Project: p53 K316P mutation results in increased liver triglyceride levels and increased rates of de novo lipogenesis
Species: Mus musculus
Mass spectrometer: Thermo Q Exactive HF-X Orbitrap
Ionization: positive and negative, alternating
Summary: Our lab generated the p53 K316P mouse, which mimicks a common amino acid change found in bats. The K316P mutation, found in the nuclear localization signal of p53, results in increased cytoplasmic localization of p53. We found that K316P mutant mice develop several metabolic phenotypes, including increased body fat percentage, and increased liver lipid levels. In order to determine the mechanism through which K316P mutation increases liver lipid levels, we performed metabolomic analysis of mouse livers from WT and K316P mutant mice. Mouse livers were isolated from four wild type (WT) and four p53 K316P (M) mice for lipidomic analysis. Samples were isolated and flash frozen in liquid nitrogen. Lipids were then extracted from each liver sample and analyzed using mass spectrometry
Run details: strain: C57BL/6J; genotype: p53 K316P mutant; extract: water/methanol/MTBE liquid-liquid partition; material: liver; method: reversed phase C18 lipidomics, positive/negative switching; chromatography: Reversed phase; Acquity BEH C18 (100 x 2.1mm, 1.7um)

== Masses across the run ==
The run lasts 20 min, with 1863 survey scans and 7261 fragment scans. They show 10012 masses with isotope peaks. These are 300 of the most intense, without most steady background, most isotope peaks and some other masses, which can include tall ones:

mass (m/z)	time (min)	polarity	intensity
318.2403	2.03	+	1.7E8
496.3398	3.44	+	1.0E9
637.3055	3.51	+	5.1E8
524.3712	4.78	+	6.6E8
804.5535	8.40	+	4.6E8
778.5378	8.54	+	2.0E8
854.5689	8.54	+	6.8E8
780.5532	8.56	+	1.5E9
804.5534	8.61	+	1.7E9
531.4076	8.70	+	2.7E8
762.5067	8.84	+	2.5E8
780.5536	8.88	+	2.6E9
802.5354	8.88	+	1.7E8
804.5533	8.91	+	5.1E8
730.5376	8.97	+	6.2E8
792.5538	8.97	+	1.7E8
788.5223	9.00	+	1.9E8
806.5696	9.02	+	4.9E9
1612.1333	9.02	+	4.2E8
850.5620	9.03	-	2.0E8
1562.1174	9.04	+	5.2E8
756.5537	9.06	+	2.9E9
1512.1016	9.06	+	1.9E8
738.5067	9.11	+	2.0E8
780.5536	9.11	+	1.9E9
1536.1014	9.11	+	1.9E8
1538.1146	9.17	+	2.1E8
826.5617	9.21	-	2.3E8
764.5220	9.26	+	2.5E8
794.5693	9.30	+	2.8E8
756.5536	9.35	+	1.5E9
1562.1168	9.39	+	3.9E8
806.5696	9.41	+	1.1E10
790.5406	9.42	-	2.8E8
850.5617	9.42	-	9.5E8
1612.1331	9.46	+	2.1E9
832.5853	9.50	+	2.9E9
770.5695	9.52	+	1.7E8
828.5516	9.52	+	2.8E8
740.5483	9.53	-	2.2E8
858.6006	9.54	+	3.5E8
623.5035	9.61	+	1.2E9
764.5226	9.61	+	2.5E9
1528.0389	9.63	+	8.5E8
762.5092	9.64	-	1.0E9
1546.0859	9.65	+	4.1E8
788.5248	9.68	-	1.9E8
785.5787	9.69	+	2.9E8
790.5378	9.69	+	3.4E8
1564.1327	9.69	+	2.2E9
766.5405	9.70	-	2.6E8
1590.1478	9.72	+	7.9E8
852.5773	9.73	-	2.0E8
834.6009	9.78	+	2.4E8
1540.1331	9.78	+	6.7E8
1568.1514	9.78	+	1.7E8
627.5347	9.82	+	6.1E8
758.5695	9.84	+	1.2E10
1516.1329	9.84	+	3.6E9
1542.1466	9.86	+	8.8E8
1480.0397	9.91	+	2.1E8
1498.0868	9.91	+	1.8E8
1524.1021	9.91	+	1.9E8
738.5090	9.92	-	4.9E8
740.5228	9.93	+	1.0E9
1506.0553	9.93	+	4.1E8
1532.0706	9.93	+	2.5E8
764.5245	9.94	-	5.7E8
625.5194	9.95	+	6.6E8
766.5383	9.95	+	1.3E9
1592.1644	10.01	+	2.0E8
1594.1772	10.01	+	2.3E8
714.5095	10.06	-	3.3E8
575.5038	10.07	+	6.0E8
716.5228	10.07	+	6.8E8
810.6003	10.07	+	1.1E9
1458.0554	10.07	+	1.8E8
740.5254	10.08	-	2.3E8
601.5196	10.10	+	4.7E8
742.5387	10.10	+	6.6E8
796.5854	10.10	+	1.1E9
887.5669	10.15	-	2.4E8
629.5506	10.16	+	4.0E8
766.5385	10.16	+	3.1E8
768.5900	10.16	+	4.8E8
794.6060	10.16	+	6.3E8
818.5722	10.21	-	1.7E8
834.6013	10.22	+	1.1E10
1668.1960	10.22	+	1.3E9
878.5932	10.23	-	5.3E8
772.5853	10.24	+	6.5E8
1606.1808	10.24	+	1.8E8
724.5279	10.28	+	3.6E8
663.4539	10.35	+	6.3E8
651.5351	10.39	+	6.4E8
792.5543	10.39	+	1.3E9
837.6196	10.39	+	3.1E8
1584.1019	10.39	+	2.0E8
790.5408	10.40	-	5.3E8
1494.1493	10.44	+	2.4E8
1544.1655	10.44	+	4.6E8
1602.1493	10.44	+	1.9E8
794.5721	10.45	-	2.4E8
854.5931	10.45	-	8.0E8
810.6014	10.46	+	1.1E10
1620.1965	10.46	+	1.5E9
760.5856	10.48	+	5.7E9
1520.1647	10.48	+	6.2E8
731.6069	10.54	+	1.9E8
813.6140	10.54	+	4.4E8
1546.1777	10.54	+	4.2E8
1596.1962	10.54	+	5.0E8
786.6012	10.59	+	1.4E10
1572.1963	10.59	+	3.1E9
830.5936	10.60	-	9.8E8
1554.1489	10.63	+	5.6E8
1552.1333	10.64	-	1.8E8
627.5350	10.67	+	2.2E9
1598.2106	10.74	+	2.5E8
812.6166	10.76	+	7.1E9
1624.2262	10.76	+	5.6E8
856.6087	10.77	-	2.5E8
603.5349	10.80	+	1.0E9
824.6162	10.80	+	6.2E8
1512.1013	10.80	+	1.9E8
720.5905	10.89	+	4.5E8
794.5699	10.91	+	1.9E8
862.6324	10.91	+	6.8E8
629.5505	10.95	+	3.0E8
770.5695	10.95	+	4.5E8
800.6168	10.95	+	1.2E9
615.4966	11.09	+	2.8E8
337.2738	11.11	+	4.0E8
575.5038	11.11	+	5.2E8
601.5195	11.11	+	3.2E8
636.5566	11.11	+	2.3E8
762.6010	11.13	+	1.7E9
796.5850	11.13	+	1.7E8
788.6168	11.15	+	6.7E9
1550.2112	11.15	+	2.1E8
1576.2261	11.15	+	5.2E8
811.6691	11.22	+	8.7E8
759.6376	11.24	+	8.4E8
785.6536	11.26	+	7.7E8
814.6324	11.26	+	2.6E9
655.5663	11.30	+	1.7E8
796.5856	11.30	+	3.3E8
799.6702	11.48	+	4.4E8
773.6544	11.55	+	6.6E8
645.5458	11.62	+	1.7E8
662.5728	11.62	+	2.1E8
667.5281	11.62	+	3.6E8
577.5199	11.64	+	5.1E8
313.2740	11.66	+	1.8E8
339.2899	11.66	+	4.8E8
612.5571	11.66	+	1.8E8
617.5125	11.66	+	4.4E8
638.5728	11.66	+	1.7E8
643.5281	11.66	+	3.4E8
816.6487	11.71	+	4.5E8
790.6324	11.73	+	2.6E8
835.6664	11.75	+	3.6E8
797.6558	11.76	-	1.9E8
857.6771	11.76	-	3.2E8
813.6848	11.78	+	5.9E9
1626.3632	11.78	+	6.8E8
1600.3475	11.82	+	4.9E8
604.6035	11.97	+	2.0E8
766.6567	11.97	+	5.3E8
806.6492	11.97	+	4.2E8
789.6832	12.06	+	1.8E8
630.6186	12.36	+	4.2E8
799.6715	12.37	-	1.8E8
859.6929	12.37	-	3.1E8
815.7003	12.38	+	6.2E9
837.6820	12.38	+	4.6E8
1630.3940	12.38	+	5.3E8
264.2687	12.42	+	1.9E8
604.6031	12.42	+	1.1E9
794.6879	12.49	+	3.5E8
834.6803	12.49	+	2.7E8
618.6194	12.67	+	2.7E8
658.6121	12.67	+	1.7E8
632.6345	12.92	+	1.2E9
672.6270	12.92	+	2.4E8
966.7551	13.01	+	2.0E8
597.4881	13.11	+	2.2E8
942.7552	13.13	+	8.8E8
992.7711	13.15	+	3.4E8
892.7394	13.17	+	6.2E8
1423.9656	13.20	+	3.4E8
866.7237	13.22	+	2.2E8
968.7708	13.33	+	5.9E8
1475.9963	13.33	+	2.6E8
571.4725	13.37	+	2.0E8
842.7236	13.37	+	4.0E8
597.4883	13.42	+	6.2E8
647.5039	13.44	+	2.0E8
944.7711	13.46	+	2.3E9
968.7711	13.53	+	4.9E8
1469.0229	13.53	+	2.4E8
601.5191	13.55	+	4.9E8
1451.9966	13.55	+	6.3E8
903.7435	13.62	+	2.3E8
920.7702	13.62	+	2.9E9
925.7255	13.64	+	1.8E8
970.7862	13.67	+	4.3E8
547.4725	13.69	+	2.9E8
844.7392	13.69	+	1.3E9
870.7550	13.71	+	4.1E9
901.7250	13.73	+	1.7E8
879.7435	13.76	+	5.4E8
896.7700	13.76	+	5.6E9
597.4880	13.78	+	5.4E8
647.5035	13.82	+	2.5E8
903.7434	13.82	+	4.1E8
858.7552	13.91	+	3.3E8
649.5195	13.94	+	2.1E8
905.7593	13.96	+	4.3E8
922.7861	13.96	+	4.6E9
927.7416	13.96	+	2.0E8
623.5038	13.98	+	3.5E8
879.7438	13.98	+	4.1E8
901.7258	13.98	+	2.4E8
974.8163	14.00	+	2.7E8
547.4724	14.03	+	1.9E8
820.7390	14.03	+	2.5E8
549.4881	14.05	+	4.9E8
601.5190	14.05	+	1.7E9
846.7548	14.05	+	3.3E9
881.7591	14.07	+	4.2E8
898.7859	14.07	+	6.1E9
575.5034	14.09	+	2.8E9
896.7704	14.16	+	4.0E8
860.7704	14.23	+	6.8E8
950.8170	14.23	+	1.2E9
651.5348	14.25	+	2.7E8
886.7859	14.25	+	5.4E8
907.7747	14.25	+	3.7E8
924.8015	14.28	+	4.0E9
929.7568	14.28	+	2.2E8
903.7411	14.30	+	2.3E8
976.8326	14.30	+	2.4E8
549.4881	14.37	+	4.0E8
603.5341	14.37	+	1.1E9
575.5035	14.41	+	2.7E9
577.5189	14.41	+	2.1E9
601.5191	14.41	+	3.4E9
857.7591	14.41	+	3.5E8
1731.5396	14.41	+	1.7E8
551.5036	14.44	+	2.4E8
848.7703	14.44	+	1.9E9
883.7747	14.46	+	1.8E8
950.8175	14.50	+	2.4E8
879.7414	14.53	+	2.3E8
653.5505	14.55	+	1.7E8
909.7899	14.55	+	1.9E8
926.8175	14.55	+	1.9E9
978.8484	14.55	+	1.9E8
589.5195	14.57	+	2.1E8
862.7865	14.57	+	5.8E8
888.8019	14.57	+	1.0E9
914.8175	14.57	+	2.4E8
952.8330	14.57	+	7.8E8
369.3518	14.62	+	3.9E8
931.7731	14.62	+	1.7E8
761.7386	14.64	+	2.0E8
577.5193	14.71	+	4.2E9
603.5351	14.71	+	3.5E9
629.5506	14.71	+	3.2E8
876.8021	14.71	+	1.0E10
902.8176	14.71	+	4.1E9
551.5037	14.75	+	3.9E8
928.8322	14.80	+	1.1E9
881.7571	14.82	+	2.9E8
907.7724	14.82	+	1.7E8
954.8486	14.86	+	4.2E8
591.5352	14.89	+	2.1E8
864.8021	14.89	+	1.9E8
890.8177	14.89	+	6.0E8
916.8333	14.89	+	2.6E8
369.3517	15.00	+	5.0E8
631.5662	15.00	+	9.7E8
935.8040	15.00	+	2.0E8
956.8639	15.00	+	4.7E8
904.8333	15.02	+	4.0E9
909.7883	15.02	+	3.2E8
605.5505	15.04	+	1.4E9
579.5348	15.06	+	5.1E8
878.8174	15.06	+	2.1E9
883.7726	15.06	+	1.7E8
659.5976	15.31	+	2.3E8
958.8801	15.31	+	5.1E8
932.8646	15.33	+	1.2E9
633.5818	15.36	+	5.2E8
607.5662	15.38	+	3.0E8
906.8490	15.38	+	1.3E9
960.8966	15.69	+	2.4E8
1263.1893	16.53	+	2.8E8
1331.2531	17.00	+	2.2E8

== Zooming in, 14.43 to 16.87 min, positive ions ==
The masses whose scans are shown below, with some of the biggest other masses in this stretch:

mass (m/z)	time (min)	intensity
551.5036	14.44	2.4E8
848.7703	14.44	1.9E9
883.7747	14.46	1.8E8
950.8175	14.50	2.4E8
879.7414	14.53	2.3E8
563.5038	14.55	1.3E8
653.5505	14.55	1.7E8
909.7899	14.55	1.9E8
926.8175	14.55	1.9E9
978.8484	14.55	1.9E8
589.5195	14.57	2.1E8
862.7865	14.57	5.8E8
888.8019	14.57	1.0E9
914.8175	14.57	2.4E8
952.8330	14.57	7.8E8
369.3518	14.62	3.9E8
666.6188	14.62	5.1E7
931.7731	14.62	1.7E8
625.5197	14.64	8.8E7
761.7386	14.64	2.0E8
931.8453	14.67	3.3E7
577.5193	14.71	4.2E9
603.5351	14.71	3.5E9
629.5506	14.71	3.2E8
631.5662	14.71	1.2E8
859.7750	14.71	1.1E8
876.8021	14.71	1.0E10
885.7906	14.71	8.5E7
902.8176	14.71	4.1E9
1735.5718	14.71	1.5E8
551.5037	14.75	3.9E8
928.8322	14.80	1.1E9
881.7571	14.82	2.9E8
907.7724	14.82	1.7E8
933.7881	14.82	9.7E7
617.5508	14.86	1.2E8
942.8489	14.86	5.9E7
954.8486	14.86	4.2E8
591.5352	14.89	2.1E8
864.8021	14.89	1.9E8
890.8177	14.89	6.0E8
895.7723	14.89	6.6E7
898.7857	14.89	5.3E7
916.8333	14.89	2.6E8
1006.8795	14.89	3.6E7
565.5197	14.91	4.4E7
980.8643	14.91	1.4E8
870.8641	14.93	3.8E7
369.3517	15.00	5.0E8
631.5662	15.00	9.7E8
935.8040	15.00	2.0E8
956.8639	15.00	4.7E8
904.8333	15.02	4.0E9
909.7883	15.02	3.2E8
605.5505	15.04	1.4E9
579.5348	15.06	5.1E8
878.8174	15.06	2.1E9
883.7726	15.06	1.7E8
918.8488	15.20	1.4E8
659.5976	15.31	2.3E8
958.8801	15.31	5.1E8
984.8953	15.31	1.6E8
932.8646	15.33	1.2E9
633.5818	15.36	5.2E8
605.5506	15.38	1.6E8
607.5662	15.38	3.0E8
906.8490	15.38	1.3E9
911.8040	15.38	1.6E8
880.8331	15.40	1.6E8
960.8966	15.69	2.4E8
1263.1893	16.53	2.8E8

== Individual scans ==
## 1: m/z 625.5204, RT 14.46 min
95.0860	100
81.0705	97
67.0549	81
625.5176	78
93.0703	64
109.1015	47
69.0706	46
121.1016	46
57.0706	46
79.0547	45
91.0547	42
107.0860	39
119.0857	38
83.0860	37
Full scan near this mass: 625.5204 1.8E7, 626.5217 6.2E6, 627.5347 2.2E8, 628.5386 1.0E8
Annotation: Ion C41H69O4+, likely [M+H-H2O]+ of C41H70O5; structure open. Estimated probability 0.90. Likely class: Glycerolipids.
Fragment ions: 57.0706 C4H9+; 67.0549 C5H7+; 69.0706 C5H9+; 79.0547 C6H7+; 81.0705 C6H9+; 83.0860 C6H11+; 91.0547 C7H7+; 93.0703 C7H9+; 95.0860 C7H11+; 107.0860 C8H11+; 109.1015 C8H13+; 119.0857 C9H11+; 121.1016 C9H13+; 625.5176 C41H69O4+ precursor

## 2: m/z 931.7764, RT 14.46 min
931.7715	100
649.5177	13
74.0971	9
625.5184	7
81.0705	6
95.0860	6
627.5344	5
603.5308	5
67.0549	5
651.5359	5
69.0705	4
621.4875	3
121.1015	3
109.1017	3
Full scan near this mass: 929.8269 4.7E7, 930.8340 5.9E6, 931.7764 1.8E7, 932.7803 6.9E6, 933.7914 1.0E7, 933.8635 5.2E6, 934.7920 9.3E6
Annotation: Ion C59H104NaO6+, likely [M+Na]+ of C59H104O6; structure open. Estimated probability 0.91. Likely class: Glycerolipids.
Fragment ions: 67.0549 C5H7+; 69.0705 C5H9+; 81.0705 C6H9+; 95.0860 C7H11+; 109.1017 C8H13+; 121.1015 C9H13+; 649.5177 C41H70NaO4+; 931.7715 C59H104NaO6+ precursor

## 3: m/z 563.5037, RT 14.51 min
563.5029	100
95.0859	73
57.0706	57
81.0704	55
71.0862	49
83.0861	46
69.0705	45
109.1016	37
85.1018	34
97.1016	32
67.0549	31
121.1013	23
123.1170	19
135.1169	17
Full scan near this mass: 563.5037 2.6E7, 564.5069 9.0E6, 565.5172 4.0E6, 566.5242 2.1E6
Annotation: Ion formula C36H67O4+; adduct and structure open. Estimated probability 0.99. Likely class: Glycerolipids.
Fragment ions: 57.0706 C4H9+; 67.0549 C5H7+; 69.0705 C5H9+; 71.0862 C5H11+; 81.0704 C6H9+; 83.0861 C6H11+; 85.1018 C6H13+; 95.0859 C7H11+; 97.1016 C7H13+; 109.1016 C8H13+; 121.1013 C9H13+; 123.1170 C9H15+; 135.1169 C10H15+; 563.5029 C36H67O4+ precursor

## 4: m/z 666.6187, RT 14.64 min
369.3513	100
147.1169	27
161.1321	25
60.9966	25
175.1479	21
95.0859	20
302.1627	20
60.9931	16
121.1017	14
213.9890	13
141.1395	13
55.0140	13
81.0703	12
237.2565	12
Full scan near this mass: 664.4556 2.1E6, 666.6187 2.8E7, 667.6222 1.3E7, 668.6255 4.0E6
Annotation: Fragments are those of a cholesteryl ester. Mass fits CE 18:2, C45H76O2, as [M+NH4]+. The chain is known only by its carbons and double bonds.
Fragment ions: 81.0703 C6H9+; 95.0859 C7H11+; 121.1017 C9H13+; 147.1169 C11H15+; 161.1321 C12H17+; 175.1479 C13H19+; 369.3513 C27H45+

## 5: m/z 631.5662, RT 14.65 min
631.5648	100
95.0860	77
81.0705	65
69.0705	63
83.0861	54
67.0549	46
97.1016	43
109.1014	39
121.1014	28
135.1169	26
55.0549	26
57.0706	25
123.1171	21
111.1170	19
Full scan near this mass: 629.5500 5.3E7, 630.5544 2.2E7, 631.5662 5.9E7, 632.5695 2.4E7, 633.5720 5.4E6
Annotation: Ion formula C41H75O4+; adduct and structure open. Estimated probability 0.99. Likely class: Glycerolipids.
Fragment ions: 55.0549 C4H7+; 57.0706 C4H9+; 67.0549 C5H7+; 69.0705 C5H9+; 81.0705 C6H9+; 83.0861 C6H11+; 95.0860 C7H11+; 97.1016 C7H13+; 109.1014 C8H13+; 111.1170 C8H15+; 121.1014 C9H13+; 123.1171 C9H15+; 135.1169 C10H15+; 631.5648 C41H75O4+ precursor

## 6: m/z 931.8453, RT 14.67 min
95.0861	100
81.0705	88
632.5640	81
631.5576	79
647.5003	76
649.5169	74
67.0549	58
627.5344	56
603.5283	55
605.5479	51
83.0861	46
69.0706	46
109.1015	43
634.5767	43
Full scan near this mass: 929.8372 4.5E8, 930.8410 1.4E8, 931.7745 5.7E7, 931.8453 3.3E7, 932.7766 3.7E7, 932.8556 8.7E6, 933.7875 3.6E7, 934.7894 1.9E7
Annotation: Ion formula C58H111N2O6+; adduct and structure open. Another ion of the same compound would help confirm this. Estimated probability 0.98.
Fragment ions: 67.0549 C5H7+; 69.0706 C5H9+; 81.0705 C6H9+; 83.0861 C6H11+; 95.0861 C7H11+; 109.1015 C8H13+; 605.5479 C34H73N2O6+; 627.5344 C36H71N2O6+; 631.5576 C40H73NO4+•; 632.5640 C40H74NO4+; 634.5767 C40H76NO4+; 649.5169 C38H69N2O6+

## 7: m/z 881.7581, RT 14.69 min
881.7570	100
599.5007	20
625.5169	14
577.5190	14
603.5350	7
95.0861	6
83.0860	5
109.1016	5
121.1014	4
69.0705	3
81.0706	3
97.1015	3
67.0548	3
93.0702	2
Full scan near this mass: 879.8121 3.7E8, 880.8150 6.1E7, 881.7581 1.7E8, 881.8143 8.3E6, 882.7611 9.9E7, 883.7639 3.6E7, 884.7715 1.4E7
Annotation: Ion C55H102NaO6+, likely [M+Na]+ of C55H102O6; structure open. Estimated probability 0.93. Likely class: Glycerolipids.
Fragment ions: 67.0548 C5H7+; 69.0705 C5H9+; 81.0706 C6H9+; 83.0860 C6H11+; 93.0702 C7H9+; 95.0861 C7H11+; 97.1015 C7H13+; 109.1016 C8H13+; 121.1014 C9H13+; 599.5007 C37H68NaO4+; 625.5169 C39H70NaO4+; 881.7570 C55H102NaO6+ precursor

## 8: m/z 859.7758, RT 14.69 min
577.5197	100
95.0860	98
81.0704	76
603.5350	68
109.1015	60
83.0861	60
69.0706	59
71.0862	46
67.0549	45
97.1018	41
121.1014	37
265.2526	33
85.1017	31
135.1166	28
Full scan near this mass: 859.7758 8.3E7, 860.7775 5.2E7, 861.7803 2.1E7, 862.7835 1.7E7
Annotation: Ion C55H103O6+, likely [M+H]+ of C55H102O6; structure open. Estimated probability 0.97.
Fragment ions: 67.0549 C5H7+; 69.0706 C5H9+; 71.0862 C5H11+; 81.0704 C6H9+; 83.0861 C6H11+; 85.1017 C6H13+; 95.0860 C7H11+; 97.1018 C7H13+; 109.1015 C8H13+; 121.1014 C9H13+; 135.1166 C10H15+; 265.2526 C18H33O+; 577.5197 C37H69O4+; 603.5350 C39H71O4+

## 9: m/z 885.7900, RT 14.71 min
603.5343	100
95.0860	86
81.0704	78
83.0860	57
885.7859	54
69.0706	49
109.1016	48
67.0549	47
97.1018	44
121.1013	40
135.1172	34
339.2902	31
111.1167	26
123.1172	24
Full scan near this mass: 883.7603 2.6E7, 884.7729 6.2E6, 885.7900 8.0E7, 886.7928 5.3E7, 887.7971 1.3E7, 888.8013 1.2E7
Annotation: Level 3: C57H104O6 | [M+H]+ | TG 54:3 or isomer.
Fragment ions: 67.0549 C5H7+; 69.0706 C5H9+; 81.0704 C6H9+; 83.0860 C6H11+; 95.0860 C7H11+; 97.1018 C7H13+; 109.1016 C8H13+; 111.1167 C8H15+; 121.1013 C9H13+; 123.1172 C9H15+; 135.1172 C10H15+; 603.5343 C39H71O4+; 885.7859 C57H105O6+ precursor

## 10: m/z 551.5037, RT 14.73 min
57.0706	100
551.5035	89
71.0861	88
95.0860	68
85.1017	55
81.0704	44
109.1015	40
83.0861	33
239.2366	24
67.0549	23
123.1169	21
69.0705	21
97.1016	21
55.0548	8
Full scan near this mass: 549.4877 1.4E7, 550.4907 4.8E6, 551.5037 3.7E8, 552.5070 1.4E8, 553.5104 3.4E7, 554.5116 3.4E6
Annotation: Ion formula C35H67O4+; adduct and structure open. Estimated probability 1.00. Likely class: Glycerolipids.
Fragment ions: 55.0548 C4H7+; 57.0706 C4H9+; 67.0549 C5H7+; 69.0705 C5H9+; 71.0861 C5H11+; 81.0704 C6H9+; 83.0861 C6H11+; 85.1017 C6H13+; 95.0860 C7H11+; 97.1016 C7H13+; 109.1015 C8H13+; 123.1169 C9H15+; 551.5035 C35H67O4+ precursor

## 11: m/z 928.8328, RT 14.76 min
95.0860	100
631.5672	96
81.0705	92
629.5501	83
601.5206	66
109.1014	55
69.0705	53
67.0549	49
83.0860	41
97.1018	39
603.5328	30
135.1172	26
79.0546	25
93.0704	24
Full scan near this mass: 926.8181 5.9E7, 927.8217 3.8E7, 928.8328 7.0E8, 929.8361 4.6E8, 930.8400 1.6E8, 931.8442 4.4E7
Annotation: Ion formula C59H110NO6+; adduct and structure open. Estimated probability 1.00. Likely class: Glycerolipids.
Fragment ions: 67.0549 C5H7+; 69.0705 C5H9+; 79.0546 C6H7+; 81.0705 C6H9+; 83.0860 C6H11+; 93.0704 C7H9+; 95.0860 C7H11+; 97.1018 C7H13+; 109.1014 C8H13+; 135.1172 C10H15+; 601.5206 C39H69O4+; 629.5501 C41H73O4+; 631.5672 C41H75O4+

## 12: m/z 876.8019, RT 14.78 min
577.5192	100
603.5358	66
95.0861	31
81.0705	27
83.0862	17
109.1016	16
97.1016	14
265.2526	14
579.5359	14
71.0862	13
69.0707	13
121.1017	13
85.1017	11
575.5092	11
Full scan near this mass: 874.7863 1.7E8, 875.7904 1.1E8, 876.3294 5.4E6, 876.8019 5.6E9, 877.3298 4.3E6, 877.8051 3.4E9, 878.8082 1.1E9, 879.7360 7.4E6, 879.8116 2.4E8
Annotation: Appears at about the same time as scan 8, and the two masses fit one molecule, C55H102O6, as [M+H]+ there and [M+NH4]+ here. [M+NH4]+ of TG 52:2, C55H102O6 (rule-based lipid annotation).
Fragment ions: 69.0707 C5H9+; 71.0862 C5H11+; 81.0705 C6H9+; 83.0862 C6H11+; 85.1017 C6H13+; 95.0861 C7H11+; 97.1016 C7H13+; 109.1016 C8H13+; 121.1017 C9H13+; 265.2526 C18H33O+; 577.5192 C37H69O4+; 579.5359 C37H71O4+; 603.5358 C39H71O4+

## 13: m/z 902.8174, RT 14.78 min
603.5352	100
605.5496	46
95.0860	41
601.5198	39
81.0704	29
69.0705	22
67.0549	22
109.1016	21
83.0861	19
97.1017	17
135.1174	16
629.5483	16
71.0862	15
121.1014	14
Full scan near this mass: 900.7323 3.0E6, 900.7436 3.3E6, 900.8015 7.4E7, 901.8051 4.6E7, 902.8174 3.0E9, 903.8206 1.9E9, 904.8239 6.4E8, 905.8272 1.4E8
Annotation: Elutes with scan 9, and the two masses fit one molecule, C57H104O6, as [M+H]+ there and [M+NH4]+ here. Level 3: TG 54:3 | C57H104O6 | [M+NH4]+.
Fragment ions: 67.0549 C5H7+; 69.0705 C5H9+; 71.0862 C5H11+; 81.0704 C6H9+; 83.0861 C6H11+; 95.0860 C7H11+; 97.1017 C7H13+; 109.1016 C8H13+; 121.1014 C9H13+; 135.1174 C10H15+; 601.5198 C39H69O4+; 603.5352 C39H71O4+

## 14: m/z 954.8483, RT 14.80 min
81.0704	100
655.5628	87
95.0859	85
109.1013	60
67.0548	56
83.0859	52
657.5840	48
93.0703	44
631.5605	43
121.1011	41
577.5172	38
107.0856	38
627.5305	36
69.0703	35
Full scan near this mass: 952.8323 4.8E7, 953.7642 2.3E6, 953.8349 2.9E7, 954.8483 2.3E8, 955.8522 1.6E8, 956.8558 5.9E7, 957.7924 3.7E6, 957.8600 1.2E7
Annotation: Ion formula C61H112NO6+; adduct and structure open. Estimated probability 1.00. Likely class: Glycerolipids.
Fragment ions: 67.0548 C5H7+; 69.0703 C5H9+; 81.0704 C6H9+; 83.0859 C6H11+; 93.0703 C7H9+; 95.0859 C7H11+; 107.0856 C8H11+; 109.1013 C8H13+; 121.1011 C9H13+; 657.5840 C43H77O4+

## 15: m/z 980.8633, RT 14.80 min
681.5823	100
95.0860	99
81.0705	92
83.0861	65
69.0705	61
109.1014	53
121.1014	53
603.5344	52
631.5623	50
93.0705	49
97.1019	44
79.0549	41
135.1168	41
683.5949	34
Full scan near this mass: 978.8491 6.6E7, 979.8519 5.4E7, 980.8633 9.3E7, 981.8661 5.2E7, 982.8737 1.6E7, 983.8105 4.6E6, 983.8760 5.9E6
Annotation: Level 3: TG 60:6 | C63H110O6 | [M+NH4]+.
Fragment ions: 69.0705 C5H9+; 79.0549 C6H7+; 81.0705 C6H9+; 83.0861 C6H11+; 93.0705 C7H9+; 95.0860 C7H11+; 97.1019 C7H13+; 109.1014 C8H13+; 121.1014 C9H13+; 135.1168 C10H15+; 603.5344 C39H71O4+; 681.5823 C45H77O4+

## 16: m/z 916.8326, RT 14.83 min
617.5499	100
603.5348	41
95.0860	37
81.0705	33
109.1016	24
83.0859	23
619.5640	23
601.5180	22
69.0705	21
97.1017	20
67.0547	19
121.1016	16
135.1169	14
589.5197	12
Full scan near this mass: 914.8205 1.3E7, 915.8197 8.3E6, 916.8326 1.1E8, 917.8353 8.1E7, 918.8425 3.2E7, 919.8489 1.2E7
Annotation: [M+NH4]+ of TG 55:3, C58H106O6 (rule-based lipid annotation).
Fragment ions: 67.0547 C5H7+; 69.0705 C5H9+; 81.0705 C6H9+; 83.0859 C6H11+; 95.0860 C7H11+; 97.1017 C7H13+; 109.1016 C8H13+; 121.1016 C9H13+; 135.1169 C10H15+; 589.5197 C38H69O4+; 603.5348 C39H71O4+; 617.5499 C40H73O4+

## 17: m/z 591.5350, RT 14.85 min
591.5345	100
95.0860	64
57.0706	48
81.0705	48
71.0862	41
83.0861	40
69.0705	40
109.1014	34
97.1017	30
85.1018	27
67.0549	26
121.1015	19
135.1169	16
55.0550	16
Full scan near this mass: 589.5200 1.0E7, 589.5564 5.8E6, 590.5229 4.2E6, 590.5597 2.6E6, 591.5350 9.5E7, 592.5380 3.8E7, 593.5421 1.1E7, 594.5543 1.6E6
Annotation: Ion formula C38H71O4+; adduct and structure open. Estimated probability 1.00. Likely class: Glycerolipids.
Fragment ions: 55.0550 C4H7+; 57.0706 C4H9+; 67.0549 C5H7+; 69.0705 C5H9+; 71.0862 C5H11+; 81.0705 C6H9+; 83.0861 C6H11+; 85.1018 C6H13+; 95.0860 C7H11+; 97.1017 C7H13+; 109.1014 C8H13+; 121.1015 C9H13+; 135.1169 C10H15+; 591.5345 C38H71O4+ precursor

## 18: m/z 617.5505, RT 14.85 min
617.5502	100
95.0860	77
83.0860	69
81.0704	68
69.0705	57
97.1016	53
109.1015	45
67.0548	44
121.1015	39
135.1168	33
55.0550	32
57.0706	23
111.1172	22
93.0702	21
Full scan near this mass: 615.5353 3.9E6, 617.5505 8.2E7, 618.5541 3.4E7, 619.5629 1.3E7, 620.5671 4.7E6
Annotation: Appears at about the same time as scan 16, which has this ion among its fragments, so it may be a piece formed before the scan. Without that clue: Ion formula C40H73O4+; adduct and structure open. Estimated probability 0.99.
Fragment ions: 55.0550 C4H7+; 57.0706 C4H9+; 67.0548 C5H7+; 69.0705 C5H9+; 81.0704 C6H9+; 83.0860 C6H11+; 93.0702 C7H9+; 95.0860 C7H11+; 97.1016 C7H13+; 109.1015 C8H13+; 111.1172 C8H15+; 121.1015 C9H13+; 135.1168 C10H15+; 617.5502 C40H73O4+ precursor

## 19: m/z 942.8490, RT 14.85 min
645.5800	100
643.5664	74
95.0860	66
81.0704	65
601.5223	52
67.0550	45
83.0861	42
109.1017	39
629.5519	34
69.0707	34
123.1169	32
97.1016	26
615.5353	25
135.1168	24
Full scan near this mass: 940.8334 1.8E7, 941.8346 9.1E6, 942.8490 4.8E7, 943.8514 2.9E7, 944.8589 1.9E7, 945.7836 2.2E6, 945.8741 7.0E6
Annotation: Level 3: TG 57:4 | C60H108O6 | [M+NH4]+.
Fragment ions: 67.0550 C5H7+; 69.0707 C5H9+; 81.0704 C6H9+; 83.0861 C6H11+; 95.0860 C7H11+; 97.1016 C7H13+; 109.1017 C8H13+; 123.1169 C9H15+; 135.1168 C10H15+; 601.5223 C39H69O4+; 615.5353 C40H71O4+; 629.5519 C41H73O4+; 643.5664 C42H75O4+

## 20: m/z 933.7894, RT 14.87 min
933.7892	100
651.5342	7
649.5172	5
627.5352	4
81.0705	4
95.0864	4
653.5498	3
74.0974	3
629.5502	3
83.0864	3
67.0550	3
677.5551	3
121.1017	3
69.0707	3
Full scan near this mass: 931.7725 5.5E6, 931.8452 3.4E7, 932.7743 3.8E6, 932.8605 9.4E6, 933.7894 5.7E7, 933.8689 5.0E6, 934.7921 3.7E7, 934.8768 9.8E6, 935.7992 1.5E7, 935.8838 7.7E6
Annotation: Tentative composition C59H106NaO6+.
Fragment ions: 67.0550 C5H7+; 69.0707 C5H9+; 81.0705 C6H9+; 83.0864 C6H11+; 95.0864 C7H11+; 121.1017 C9H13+; 649.5172 C41H70NaO4+; 933.7892 C59H106NaO6+ precursor

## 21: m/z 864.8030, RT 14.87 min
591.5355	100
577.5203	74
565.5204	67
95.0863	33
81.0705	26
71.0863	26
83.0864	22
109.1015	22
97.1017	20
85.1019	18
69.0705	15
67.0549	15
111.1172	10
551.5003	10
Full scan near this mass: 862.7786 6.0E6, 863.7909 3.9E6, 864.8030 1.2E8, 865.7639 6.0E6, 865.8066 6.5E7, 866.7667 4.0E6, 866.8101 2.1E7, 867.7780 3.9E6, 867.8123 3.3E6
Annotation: Lipid: TG 51:1 (C54H102O6, [M+NH4]+).
Fragment ions: 67.0549 C5H7+; 69.0705 C5H9+; 71.0863 C5H11+; 81.0705 C6H9+; 83.0864 C6H11+; 85.1019 C6H13+; 95.0863 C7H11+; 97.1017 C7H13+; 109.1015 C8H13+; 111.1172 C8H15+; 565.5204 C36H69O4+; 577.5203 C37H69O4+; 591.5355 C38H71O4+

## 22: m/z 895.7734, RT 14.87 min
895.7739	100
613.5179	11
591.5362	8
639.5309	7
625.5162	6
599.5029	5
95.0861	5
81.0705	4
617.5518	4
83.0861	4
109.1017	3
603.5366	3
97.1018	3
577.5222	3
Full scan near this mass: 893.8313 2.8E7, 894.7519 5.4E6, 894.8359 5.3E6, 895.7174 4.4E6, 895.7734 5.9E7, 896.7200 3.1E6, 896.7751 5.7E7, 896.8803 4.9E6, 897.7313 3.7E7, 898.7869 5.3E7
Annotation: Ion C56H104NaO6+, likely [M+Na]+ of C56H104O6; structure open. Estimated probability 0.93. Likely class: Glycerolipids.
Fragment ions: 81.0705 C6H9+; 83.0861 C6H11+; 95.0861 C7H11+; 97.1018 C7H13+; 109.1017 C8H13+; 577.5222 C37H69O4+; 613.5179 C38H70NaO4+; 625.5162 C39H70NaO4+; 895.7739 C56H104NaO6+ precursor

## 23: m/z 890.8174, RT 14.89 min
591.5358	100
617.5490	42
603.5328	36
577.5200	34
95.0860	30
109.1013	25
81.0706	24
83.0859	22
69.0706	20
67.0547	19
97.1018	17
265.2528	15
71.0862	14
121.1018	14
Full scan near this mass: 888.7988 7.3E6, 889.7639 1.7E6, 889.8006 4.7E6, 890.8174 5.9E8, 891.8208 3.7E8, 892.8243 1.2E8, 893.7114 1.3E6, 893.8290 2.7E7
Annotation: Comes out with scan 22, and the two masses fit one molecule, C56H104O6, as [M+Na]+ there and [M+NH4]+ here. Level 3: TG 53:2 | C56H104O6 | [M+NH4]+.
Fragment ions: 67.0547 C5H7+; 69.0706 C5H9+; 71.0862 C5H11+; 81.0706 C6H9+; 83.0859 C6H11+; 95.0860 C7H11+; 97.1018 C7H13+; 109.1013 C8H13+; 121.1018 C9H13+; 265.2528 C18H33O+; 577.5200 C37H69O4+; 591.5358 C38H71O4+

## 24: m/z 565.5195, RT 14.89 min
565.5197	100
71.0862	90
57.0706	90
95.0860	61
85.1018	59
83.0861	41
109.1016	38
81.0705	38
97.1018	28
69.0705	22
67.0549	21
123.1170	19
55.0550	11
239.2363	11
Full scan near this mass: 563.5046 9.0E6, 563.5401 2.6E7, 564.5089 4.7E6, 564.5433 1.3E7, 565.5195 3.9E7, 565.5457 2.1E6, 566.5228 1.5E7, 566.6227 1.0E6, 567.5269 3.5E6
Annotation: Appears at about the same time as scan 21, whose fragments include this mass, so it may be a piece broken off in the ion source. Going by this scan only: Ion formula C36H69O4+; adduct and structure open. Estimated probability 0.93. Likely class: Glycerolipids.
Fragment ions: 55.0550 C4H7+; 57.0706 C4H9+; 67.0549 C5H7+; 69.0705 C5H9+; 71.0862 C5H11+; 81.0705 C6H9+; 83.0861 C6H11+; 85.1018 C6H13+; 95.0860 C7H11+; 97.1018 C7H13+; 109.1016 C8H13+; 123.1170 C9H15+; 565.5197 C36H69O4+ precursor

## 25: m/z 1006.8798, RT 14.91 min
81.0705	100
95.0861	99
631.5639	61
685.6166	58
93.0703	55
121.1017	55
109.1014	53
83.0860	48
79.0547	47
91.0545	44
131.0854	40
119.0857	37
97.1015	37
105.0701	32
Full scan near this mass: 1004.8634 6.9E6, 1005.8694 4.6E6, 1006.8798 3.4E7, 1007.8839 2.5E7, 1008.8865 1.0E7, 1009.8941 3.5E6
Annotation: Ion formula C65H116NO6+; adduct and structure open. Estimated probability 0.98. Likely class: Glycerolipids.
Fragment ions: 79.0547 C6H7+; 81.0705 C6H9+; 83.0860 C6H11+; 91.0545 C7H7+; 93.0703 C7H9+; 95.0861 C7H11+; 97.1015 C7H13+; 105.0701 C8H9+; 109.1014 C8H13+; 119.0857 C9H11+; 121.1017 C9H13+; 131.0854 C10H11+; 685.6166 C45H81O4+

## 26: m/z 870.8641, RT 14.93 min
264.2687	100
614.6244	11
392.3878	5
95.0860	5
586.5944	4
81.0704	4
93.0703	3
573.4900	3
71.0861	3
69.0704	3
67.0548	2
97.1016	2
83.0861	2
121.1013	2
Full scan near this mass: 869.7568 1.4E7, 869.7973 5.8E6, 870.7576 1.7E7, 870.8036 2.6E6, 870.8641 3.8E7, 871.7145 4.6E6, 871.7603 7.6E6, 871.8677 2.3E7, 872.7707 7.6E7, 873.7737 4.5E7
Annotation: Ion C58H112NO3+, likely [M+H]+ of C58H111NO3; structure open. Estimated probability 0.96.
Fragment ions: 95.0860 C7H11+; 264.2687 C18H34N+; 586.5944 C40H76NO+; 614.6244 C42H80NO+

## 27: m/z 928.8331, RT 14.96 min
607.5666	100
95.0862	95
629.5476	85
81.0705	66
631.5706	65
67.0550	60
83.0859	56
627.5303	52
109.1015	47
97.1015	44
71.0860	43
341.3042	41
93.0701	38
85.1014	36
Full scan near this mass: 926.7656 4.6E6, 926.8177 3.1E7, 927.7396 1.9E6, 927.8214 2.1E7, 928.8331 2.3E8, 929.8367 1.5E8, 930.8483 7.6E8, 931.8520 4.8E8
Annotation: Ion C59H110NO6+, likely [M+NH4]+ of C59H106O6; structure open. Estimated probability 0.92. Likely class: Glycerolipids.
Fragment ions: 67.0550 C5H7+; 71.0860 C5H11+; 81.0705 C6H9+; 83.0859 C6H11+; 85.1014 C6H13+; 93.0701 C7H9+; 95.0862 C7H11+; 97.1015 C7H13+; 109.1015 C8H13+; 607.5666 C39H75O4+; 631.5706 C41H75O4+

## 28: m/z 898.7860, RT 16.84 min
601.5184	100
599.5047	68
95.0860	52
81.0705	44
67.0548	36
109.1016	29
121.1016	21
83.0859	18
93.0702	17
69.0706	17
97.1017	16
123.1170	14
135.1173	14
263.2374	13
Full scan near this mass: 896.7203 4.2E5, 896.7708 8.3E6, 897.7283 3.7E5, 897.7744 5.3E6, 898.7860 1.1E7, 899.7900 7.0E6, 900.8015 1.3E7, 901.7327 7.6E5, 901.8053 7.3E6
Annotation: [M+NH4]+ of TG 54:5, C57H100O6 (rule-based lipid annotation).
Fragment ions: 67.0548 C5H7+; 69.0706 C5H9+; 81.0705 C6H9+; 83.0859 C6H11+; 93.0702 C7H9+; 95.0860 C7H11+; 97.1017 C7H13+; 109.1016 C8H13+; 121.1016 C9H13+; 123.1170 C9H15+; 135.1173 C10H15+; 263.2374 C18H31O+; 599.5047 C39H67O4+; 601.5184 C39H69O4+

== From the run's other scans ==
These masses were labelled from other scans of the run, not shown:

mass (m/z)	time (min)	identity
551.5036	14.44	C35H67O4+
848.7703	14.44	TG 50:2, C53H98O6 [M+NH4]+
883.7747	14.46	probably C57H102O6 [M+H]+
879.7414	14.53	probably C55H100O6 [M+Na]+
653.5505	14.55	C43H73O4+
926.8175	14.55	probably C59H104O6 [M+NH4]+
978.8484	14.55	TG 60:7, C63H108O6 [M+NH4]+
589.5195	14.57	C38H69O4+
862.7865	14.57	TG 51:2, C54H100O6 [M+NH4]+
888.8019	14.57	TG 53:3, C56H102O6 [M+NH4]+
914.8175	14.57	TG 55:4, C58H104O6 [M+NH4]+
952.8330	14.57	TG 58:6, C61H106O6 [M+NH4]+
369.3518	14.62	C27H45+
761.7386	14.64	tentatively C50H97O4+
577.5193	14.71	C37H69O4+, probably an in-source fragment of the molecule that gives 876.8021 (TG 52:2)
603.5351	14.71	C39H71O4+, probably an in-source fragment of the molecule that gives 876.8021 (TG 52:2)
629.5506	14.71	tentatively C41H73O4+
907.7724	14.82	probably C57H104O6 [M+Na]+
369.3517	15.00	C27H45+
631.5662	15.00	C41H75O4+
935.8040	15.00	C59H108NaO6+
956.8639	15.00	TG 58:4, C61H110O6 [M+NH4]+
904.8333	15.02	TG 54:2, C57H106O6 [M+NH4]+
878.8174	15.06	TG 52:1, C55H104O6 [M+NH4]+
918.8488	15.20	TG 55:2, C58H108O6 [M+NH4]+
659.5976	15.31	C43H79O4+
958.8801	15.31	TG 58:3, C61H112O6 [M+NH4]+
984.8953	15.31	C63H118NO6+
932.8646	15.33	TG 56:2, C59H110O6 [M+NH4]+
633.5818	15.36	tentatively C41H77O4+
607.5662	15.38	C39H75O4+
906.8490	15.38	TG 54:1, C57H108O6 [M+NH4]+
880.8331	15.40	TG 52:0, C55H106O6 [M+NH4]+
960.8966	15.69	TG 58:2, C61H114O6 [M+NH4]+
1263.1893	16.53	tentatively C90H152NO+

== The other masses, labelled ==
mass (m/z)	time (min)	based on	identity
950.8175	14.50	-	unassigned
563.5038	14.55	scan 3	C36H67O4+
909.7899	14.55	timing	probably [M+H]+ of the molecule that gives 926.8175 (C59H104O6)
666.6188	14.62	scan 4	CE 18:2, C45H76O2 [M+NH4]+
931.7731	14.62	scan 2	probably C59H104O6 [M+Na]+
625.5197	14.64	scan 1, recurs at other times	probably C41H70O5 [M+H-H2O]+ (perhaps background, or a peak's tail)
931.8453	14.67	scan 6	probably C58H111N2O6+
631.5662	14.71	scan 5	C41H75O4+
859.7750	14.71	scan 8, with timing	probably [M+H]+ of the molecule that gives 876.8021 (TG 52:2)
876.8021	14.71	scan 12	TG 52:2, C55H102O6 [M+NH4]+
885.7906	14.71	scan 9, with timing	probably [M+H]+ of the molecule that gives 902.8176 (TG 54:3)
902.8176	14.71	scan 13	TG 54:3, C57H104O6 [M+NH4]+
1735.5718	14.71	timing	probably [2M+NH4]+ of the molecule that gives 876.8021 (TG 52:2)
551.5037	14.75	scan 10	C35H67O4+
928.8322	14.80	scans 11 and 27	probably C59H106O6 [M+NH4]+
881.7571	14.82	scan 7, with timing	probably C55H102O6 [M+Na]+, though it may just be [M+H]+ of the molecule that gives 898.7857 (TG 54:5)
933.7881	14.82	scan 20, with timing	probably [M+Na]+ of the molecule that gives 928.8322 (C59H106O6)
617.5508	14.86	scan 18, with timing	C40H73O4+, probably an in-source fragment of the molecule that gives 916.8333 (TG 55:3)
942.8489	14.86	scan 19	TG 57:4, C60H108O6 [M+NH4]+
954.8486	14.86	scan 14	C61H112NO6+
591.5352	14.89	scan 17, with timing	C38H71O4+, probably an in-source fragment of the molecule that gives 890.8177 (TG 53:2)
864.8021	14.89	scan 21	TG 51:1, C54H102O6 [M+NH4]+
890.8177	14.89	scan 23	TG 53:2, C56H104O6 [M+NH4]+
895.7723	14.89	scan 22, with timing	probably [M+Na]+ of the molecule that gives 890.8177 (TG 53:2)
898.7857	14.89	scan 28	TG 54:5, C57H100O6 [M+NH4]+
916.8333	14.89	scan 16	TG 55:3, C58H106O6 [M+NH4]+
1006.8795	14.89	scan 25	C65H116NO6+
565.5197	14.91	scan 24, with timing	C36H69O4+, probably an in-source fragment of the molecule that gives 864.8021 (TG 51:1)
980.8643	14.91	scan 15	TG 60:6, C63H110O6 [M+NH4]+
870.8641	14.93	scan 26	probably C58H111NO3 [M+H]+
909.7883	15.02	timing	probably [M+Na]+ of the molecule that gives 904.8333 (TG 54:2)
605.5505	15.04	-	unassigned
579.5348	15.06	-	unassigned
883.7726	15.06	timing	probably [M+Na]+ of the molecule that gives 878.8174 (TG 52:1)
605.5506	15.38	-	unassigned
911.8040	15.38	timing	probably [M+Na]+ of the molecule that gives 906.8490 (TG 54:1)

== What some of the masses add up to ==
- At 14.55 min, 2 masses probably come from one molecule, C59H104O6: 926.8175 [M+NH4]+ and 909.7899 [M+H]+.
- At 14.71 min, 5 masses probably come from one molecule, TG 52:2 (C55H102O6): 876.8021 [M+NH4]+, 859.7750 [M+H]+, 1735.5718 [2M+NH4]+, 577.5193 fragment and 603.5351 fragment.
- At 14.71 min, 2 masses probably come from one molecule, TG 54:3 (C57H104O6): 902.8176 [M+NH4]+ and 885.7906 [M+H]+.
- At 14.80 min, 2 masses probably come from one molecule, C59H106O6: 928.8322 [M+NH4]+ and 933.7881 [M+Na]+.
- At 14.89 min, 3 masses probably come from one molecule, TG 53:2 (C56H104O6): 890.8177 [M+NH4]+, 895.7723 [M+Na]+ and 591.5352 fragment.
- At 14.89 min, 2 masses probably come from one molecule, TG 55:3 (C58H106O6): 916.8333 [M+NH4]+ and 617.5508 fragment.
- At 14.89 min, 2 masses probably come from one molecule, TG 51:1 (C54H102O6): 864.8021 [M+NH4]+ and 565.5197 fragment.
- At 15.02 min, 2 masses probably come from one molecule, TG 54:2 (C57H106O6): 904.8333 [M+NH4]+ and 909.7883 [M+Na]+.
- At 15.06 min, 2 masses probably come from one molecule, TG 52:1 (C55H104O6): 878.8174 [M+NH4]+ and 883.7726 [M+Na]+.
- At 15.38 min, 2 masses probably come from one molecule, TG 54:1 (C57H108O6): 906.8490 [M+NH4]+ and 911.8040 [M+Na]+.